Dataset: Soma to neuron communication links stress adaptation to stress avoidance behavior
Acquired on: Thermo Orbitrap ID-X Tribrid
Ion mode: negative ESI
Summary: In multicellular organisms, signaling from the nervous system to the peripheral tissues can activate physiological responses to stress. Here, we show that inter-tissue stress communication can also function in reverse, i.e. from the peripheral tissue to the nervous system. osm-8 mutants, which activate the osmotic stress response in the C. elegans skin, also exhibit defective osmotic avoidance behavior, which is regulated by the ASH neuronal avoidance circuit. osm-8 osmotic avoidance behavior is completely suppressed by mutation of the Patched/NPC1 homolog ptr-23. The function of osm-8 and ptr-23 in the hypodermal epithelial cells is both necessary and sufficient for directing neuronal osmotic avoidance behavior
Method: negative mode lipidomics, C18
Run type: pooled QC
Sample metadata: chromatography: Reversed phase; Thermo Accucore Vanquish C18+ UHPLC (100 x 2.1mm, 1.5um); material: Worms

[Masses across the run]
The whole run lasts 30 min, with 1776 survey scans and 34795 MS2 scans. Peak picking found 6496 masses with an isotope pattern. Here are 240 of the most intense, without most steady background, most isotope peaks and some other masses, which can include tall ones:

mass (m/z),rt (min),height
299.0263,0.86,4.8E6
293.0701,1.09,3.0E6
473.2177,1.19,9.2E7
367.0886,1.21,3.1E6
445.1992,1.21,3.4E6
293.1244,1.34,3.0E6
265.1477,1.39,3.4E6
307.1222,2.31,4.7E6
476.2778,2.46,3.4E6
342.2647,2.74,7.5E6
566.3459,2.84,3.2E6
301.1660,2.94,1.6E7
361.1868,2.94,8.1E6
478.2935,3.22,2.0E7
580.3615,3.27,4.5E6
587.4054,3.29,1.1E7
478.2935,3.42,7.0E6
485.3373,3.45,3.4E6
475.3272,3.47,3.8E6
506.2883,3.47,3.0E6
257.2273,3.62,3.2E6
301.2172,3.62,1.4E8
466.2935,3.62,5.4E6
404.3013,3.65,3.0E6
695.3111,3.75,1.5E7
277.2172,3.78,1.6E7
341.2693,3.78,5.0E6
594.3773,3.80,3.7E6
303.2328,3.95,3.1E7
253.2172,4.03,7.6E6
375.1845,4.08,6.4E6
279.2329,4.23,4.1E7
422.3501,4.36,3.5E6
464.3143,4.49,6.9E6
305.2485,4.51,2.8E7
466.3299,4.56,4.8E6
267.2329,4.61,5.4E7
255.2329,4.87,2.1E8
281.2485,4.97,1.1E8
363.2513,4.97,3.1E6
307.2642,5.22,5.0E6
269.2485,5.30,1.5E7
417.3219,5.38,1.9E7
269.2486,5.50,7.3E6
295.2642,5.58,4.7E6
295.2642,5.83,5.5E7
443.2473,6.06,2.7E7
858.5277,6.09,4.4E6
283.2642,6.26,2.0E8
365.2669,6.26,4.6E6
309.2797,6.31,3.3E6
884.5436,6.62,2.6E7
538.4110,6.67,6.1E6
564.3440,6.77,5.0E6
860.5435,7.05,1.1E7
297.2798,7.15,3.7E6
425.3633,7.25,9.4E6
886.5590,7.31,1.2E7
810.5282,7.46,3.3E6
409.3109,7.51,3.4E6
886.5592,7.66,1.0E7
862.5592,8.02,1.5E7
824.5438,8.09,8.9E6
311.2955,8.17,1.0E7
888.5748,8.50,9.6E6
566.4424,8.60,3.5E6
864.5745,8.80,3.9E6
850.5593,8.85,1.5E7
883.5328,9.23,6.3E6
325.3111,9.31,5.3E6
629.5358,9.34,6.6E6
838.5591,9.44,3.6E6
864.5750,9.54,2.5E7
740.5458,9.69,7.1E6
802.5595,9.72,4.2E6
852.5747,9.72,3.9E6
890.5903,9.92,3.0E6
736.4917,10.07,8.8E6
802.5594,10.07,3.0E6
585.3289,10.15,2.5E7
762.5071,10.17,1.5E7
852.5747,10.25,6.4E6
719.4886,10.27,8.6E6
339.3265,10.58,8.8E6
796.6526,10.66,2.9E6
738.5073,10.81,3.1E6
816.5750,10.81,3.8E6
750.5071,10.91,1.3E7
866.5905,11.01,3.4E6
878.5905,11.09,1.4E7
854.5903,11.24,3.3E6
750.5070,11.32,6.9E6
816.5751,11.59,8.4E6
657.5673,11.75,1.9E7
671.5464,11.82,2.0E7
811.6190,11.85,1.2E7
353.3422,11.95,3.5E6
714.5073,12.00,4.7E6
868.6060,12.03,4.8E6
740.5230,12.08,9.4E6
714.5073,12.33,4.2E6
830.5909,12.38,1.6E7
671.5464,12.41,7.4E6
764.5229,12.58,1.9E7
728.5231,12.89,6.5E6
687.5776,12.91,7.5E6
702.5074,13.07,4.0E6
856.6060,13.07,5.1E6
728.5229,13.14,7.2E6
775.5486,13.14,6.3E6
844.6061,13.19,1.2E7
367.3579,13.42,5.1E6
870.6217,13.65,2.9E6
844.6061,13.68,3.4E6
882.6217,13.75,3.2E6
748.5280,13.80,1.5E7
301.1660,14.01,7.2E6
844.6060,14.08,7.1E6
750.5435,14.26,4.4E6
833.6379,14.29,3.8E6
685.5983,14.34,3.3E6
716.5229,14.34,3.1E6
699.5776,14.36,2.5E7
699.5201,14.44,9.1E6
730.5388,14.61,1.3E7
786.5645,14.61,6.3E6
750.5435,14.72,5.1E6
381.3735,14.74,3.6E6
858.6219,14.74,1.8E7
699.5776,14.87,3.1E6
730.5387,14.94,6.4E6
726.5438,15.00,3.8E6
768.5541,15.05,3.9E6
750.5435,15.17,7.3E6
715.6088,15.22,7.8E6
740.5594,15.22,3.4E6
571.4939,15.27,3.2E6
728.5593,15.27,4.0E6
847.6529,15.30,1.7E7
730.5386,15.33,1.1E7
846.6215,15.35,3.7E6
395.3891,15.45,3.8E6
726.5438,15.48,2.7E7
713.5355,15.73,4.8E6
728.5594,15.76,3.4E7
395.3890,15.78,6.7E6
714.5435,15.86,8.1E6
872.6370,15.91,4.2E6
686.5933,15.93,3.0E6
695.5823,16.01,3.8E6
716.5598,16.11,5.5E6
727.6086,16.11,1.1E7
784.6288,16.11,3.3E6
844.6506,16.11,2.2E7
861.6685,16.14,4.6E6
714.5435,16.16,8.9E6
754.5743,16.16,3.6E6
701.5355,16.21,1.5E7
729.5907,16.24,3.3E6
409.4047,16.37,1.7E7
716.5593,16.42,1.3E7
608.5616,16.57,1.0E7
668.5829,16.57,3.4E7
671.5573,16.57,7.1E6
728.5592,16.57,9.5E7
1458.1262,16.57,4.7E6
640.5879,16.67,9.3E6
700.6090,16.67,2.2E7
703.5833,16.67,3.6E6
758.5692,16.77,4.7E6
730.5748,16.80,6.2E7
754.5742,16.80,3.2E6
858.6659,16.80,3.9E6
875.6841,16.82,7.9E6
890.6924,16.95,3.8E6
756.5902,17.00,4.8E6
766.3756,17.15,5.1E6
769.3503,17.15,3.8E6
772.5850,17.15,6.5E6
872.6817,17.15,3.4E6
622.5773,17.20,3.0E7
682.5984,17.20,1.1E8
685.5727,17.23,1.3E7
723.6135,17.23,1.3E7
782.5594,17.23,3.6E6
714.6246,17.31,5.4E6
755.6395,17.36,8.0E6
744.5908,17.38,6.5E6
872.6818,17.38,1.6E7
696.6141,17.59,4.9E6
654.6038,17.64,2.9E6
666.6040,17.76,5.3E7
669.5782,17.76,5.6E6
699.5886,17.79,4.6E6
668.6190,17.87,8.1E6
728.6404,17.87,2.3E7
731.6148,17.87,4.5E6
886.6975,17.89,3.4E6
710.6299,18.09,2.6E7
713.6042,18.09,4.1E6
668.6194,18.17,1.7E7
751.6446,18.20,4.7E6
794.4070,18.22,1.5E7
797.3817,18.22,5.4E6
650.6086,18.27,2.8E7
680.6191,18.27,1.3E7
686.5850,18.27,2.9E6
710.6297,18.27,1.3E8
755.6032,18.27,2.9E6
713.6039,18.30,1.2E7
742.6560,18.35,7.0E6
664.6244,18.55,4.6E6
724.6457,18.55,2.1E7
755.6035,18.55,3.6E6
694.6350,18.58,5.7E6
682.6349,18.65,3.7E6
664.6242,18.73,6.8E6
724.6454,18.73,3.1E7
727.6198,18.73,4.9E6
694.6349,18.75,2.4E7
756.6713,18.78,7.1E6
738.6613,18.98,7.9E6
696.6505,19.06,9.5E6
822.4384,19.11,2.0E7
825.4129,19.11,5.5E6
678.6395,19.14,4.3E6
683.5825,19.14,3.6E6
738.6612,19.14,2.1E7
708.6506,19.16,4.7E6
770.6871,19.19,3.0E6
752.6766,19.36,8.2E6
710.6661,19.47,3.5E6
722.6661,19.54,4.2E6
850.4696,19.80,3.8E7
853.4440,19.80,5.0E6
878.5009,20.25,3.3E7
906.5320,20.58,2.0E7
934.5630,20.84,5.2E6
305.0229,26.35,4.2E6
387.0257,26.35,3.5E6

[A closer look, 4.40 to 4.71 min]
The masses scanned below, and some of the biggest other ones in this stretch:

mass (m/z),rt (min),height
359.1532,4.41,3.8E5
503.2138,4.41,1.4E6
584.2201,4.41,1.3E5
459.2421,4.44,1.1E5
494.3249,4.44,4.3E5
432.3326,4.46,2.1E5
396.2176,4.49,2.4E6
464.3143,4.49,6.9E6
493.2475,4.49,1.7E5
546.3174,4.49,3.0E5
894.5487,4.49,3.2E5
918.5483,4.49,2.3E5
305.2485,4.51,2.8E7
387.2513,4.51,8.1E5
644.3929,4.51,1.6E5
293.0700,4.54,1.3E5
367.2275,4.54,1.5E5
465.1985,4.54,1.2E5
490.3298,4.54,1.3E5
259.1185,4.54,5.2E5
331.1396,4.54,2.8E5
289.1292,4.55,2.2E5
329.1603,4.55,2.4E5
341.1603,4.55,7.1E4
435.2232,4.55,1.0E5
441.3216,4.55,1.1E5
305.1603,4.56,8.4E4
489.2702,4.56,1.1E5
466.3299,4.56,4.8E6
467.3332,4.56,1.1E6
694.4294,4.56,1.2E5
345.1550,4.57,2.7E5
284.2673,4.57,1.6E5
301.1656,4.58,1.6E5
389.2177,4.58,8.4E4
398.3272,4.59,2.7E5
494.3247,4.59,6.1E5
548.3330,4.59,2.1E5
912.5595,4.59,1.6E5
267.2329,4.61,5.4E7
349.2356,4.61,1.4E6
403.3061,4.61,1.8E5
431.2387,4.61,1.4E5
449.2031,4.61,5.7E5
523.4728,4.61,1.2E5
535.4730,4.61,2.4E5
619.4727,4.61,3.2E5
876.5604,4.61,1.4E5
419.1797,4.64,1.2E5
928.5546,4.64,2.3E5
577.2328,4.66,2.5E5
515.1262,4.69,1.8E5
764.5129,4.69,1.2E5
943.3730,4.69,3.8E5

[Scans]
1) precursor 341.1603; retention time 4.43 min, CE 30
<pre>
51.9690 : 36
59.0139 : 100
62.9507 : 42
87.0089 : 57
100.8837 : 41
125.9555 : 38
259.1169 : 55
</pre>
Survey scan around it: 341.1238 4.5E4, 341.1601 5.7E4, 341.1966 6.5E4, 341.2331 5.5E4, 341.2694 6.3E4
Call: Composition C17H25O7-; not identified further. A better scan would help confirm this. The spectrum may be mixed.

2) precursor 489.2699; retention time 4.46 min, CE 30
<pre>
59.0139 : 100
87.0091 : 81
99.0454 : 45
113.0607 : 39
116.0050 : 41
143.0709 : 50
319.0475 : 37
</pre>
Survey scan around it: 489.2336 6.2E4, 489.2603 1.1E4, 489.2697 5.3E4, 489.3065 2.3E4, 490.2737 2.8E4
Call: Composition C24H41O10-; not identified further. (p = 0.90).
Assigned peaks: 59.0139: C2H3O2-; 87.0091: C3H3O3-; 99.0454: C5H7O2-; 113.0607: C6H9O2-; 143.0709: C7H11O3-

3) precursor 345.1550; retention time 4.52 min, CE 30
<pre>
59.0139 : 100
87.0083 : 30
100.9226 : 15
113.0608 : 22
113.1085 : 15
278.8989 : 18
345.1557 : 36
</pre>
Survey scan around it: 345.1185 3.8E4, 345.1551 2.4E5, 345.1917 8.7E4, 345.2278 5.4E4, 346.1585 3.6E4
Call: Composition C16H25O8-; not identified further. (p = 0.97).
Assigned peaks: 59.0139: C2H3O2-; 87.0083: C3H3O3-; 113.0608: C6H9O2-; 345.1557: precursor

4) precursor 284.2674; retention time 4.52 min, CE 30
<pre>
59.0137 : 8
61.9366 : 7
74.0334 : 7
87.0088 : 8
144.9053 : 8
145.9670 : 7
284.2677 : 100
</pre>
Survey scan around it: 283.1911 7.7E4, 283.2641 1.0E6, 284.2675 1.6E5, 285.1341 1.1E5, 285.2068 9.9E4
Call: Composition C18H35O2-; not identified further. The selected precursor is its M+1 isotope peak.

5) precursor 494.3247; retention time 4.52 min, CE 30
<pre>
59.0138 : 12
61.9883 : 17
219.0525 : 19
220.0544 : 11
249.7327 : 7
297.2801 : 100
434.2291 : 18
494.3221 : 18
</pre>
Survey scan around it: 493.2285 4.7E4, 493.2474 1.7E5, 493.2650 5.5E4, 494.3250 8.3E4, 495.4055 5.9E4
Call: Composition C24H49NO7P-; not identified further. (p = 1.00). Class: Glycerophospholipids.
Assigned peaks: 59.0138: C2H3O2-; 297.2801: C19H37O2-; 494.3221: precursor

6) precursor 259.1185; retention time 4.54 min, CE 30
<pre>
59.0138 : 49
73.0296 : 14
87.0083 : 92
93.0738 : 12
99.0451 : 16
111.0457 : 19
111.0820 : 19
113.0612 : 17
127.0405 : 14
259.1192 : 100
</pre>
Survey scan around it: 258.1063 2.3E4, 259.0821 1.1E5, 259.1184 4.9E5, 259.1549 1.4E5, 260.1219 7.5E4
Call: Composition C12H19O6-; not identified further. (p = 1.00).
Assigned peaks: 59.0138: C2H3O2-; 73.0296: C3H5O2-; 87.0083: C3H3O3-; 99.0451: C5H7O2-; 111.0457: C6H7O2-; 111.0820: C7H11O-; 113.0612: C6H9O2-; 127.0405: C6H7O3-; 259.1192: precursor

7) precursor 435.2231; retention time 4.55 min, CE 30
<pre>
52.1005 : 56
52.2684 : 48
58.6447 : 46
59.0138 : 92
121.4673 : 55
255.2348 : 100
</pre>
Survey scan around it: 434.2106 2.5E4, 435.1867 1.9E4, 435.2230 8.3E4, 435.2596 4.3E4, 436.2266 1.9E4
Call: Composition C20H35O10-; not identified further. Another ion of the same compound would help confirm this.

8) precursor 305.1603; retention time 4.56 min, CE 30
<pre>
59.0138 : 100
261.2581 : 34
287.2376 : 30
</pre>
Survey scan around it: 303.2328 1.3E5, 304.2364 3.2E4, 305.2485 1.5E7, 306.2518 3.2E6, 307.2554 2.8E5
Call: Tentative composition C14H25O7-. (p = 0.83) The spectrum may be mixed.
Assigned peaks: 59.0138: C2H3O2-

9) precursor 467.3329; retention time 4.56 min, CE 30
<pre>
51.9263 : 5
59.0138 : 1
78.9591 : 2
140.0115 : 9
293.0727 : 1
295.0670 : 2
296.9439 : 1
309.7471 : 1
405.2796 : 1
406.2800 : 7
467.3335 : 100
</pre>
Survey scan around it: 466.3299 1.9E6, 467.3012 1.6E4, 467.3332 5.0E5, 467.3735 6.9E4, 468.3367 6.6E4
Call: Tentative composition C23H49NO6P-. The selected precursor is its M+1 isotope peak.

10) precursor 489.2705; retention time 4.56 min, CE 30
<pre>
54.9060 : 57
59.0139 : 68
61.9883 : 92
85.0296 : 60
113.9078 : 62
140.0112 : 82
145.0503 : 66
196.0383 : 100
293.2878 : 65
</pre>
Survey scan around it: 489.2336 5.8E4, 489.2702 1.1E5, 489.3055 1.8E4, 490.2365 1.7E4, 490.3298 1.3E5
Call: Tentative composition C24H41O10-. A better scan would help confirm this. (p = 0.89).
Assigned peaks: 59.0139: C2H3O2-; 85.0296: C4H5O2-; 140.0112: C6H4O4-•; 145.0503: C6H9O4-; 196.0383: C9H8O5-•

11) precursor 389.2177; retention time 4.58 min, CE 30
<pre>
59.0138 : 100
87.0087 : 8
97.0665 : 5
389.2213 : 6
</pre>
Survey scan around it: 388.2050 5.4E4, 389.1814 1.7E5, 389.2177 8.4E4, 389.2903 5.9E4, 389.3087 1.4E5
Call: Composition C19H33O8-; not identified further. (p = 0.92).
Assigned peaks: 59.0138: C2H3O2-; 87.0087: C3H3O3-; 97.0665: C6H9O-; 389.2213: precursor

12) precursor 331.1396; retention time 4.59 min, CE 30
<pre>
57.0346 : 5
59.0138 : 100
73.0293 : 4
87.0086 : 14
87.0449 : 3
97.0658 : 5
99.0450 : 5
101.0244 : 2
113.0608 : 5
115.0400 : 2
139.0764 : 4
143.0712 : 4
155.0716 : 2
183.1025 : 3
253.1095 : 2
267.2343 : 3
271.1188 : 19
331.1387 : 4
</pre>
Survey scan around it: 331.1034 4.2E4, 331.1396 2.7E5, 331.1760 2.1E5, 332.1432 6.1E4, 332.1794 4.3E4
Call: Composition C15H23O8-; not identified further. (p = 0.99).
Assigned peaks: 57.0346: C3H5O-; 59.0138: C2H3O2-; 73.0293: C3H5O2-; 87.0086: C3H3O3-; 97.0658: C6H9O-; 99.0450: C5H7O2-; 113.0608: C6H9O2-; 143.0712: C7H11O3-; 271.1188: C13H19O6- (loss of C2H4O2); 331.1387: precursor

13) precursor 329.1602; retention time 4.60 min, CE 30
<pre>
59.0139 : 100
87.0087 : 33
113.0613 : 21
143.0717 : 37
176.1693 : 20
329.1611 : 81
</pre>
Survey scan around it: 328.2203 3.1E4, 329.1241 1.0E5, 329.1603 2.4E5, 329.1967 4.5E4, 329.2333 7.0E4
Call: Composition C16H25O7-; not identified further. (p = 0.94).
Assigned peaks: 59.0139: C2H3O2-; 87.0087: C3H3O3-; 113.0613: C6H9O2-; 143.0717: C7H11O3-; 329.1611: precursor

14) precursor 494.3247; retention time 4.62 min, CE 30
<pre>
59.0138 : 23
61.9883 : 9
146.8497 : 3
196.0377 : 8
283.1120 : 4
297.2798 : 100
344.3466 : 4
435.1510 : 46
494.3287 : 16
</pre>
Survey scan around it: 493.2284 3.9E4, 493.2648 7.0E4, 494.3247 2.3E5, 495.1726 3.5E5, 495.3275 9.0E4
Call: Fragments are those of a lysophosphatidylethanolamine. Mass fits LPE 19:0, C24H50NO7P, as [M-H]-. Branching and the place of the chain on the backbone are not determined.
Assigned peaks: 59.0138: C2H3O2-; 196.0377: C5H11NO5P-; 297.2798: C19H37O2-; 494.3287: precursor

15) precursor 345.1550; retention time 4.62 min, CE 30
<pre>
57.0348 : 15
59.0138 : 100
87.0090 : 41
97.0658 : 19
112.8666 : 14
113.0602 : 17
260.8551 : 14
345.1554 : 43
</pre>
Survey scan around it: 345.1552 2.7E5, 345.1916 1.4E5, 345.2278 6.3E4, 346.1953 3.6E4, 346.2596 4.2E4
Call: Composition C16H25O8-; not identified further. (p = 0.97).
Assigned peaks: 57.0348: C3H5O-; 59.0138: C2H3O2-; 87.0090: C3H3O3-; 97.0658: C6H9O-; 113.0602: C6H9O2-; 345.1554: precursor

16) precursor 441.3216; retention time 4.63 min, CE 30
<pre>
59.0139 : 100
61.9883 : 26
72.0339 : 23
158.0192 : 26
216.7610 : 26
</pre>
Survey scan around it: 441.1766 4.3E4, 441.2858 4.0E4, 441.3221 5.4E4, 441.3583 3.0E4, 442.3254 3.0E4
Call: Tentative formulas, best first: C25H45O6- 0.21. The spectrum may be mixed.

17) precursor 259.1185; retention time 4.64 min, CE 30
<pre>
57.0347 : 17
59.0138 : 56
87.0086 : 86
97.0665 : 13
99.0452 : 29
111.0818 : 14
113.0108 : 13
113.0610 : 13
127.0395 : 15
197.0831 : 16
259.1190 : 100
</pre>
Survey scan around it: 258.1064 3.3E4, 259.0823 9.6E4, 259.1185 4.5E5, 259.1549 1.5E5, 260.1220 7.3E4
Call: Composition C12H19O6-; not identified further. (p = 1.00).
Assigned peaks: 57.0347: C3H5O-; 59.0138: C2H3O2-; 87.0086: C3H3O3-; 97.0665: C6H9O-; 99.0452: C5H7O2-; 111.0818: C7H11O-; 113.0610: C6H9O2-; 127.0395: C6H7O3-; 259.1190: precursor

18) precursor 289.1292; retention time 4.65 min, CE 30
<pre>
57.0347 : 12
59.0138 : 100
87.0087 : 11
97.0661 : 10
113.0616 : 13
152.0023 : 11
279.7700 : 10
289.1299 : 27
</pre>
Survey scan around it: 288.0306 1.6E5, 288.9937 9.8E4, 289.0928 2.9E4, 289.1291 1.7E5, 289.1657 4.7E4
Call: Tentative composition C13H21O7-. (p = 0.77) The spectrum may be mixed.
Assigned peaks: 57.0347: C3H5O-; 59.0138: C2H3O2-; 87.0087: C3H3O3-; 97.0661: C6H9O-; 113.0616: C6H9O2-; 289.1299: precursor

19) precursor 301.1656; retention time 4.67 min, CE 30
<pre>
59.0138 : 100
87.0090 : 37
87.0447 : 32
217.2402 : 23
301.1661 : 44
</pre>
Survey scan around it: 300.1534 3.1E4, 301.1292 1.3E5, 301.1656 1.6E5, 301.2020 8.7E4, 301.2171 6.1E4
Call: Composition C15H25O6-; not identified further. (p = 0.98).
Assigned peaks: 59.0138: C2H3O2-; 87.0090: C3H3O3-; 87.0447: C4H7O2-; 301.1661: precursor

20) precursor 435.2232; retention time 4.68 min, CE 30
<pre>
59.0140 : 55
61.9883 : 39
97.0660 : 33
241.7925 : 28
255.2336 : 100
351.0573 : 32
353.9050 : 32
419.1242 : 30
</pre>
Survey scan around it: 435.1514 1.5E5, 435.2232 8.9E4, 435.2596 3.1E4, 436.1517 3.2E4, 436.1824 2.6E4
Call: Composition C20H35O10-; not identified further. Another ion of the same compound would help confirm this. (p = 0.92).
Assigned peaks: 59.0140: C2H3O2-; 97.0660: C6H9O-; 255.2336: C16H31O2-

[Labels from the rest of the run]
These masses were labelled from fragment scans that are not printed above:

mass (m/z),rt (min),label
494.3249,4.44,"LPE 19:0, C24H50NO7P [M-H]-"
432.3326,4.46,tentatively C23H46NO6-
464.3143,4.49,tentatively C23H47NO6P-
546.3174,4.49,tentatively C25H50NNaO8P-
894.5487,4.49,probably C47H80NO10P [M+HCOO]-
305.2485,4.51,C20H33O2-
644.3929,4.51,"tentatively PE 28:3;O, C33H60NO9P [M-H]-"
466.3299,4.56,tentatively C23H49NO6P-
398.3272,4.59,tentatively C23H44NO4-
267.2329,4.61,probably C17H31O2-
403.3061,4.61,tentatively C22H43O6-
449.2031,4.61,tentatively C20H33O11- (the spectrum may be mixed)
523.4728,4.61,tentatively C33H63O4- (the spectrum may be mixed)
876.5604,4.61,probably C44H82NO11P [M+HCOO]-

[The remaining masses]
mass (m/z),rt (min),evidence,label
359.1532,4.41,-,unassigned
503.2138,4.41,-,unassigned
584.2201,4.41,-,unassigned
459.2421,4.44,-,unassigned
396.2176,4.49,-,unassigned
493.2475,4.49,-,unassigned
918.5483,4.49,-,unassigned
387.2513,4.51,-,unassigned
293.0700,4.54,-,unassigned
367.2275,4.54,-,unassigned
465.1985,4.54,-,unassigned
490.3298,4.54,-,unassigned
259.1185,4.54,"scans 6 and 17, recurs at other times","C12H19O6- (perhaps background, or a peak's tail)"
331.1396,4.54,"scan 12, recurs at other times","C15H23O8- (perhaps background, or a peak's tail)"
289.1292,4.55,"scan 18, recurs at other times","tentatively C13H21O7- (the spectrum may be mixed) (perhaps background, or a peak's tail)"
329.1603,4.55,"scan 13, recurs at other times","C16H25O7- (perhaps background, or a peak's tail)"
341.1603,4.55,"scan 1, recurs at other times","probably C17H25O7- (the spectrum may be mixed) (perhaps background, or a peak's tail)"
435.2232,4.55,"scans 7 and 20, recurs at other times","probably C20H35O10- (perhaps background, or a peak's tail)"
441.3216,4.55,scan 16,unassigned
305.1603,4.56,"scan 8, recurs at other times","tentatively C14H25O7- (the spectrum may be mixed) (perhaps background, or a peak's tail)"
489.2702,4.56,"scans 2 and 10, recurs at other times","C24H41O10- (perhaps background, or a peak's tail)"
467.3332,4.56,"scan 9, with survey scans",probably an isotope peak of 466.3299
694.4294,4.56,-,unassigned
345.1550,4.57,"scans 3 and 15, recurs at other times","C16H25O8- (perhaps background, or a peak's tail)"
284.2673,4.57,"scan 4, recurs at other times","perhaps an isotope peak of C18H35O2- (perhaps background, or a peak's tail)"
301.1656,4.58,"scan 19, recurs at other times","C15H25O6- (perhaps background, or a peak's tail)"
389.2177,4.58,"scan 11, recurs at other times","C19H33O8- (perhaps background, or a peak's tail)"
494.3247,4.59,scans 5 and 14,"LPE 19:0, C24H50NO7P [M-H]-"
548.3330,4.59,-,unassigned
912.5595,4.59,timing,probably [M-H+CH3COONa]- of the molecule that gives 876.5604 (C44H82NO11P)
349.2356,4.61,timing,probably [M-H+CH3COONa]- of the molecule that gives 267.2329 (C17H32O2)
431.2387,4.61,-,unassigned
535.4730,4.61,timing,probably [2M-H]- of the molecule that gives 267.2329 (C17H32O2)
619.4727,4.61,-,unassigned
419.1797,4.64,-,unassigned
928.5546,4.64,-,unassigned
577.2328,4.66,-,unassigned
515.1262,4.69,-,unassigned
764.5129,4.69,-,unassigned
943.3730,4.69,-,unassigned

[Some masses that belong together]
- At 4.61 min, 2 masses probably come from one molecule, C44H82NO11P: 876.5604 [M+HCOO]- and 912.5595 [M-H+CH3COONa]-.
- At 4.61 min, 3 masses probably come from one molecule, C17H32O2: 267.2329 [M-H]-, 349.2356 [M-H+CH3COONa]- and 535.4730 [2M-H]-.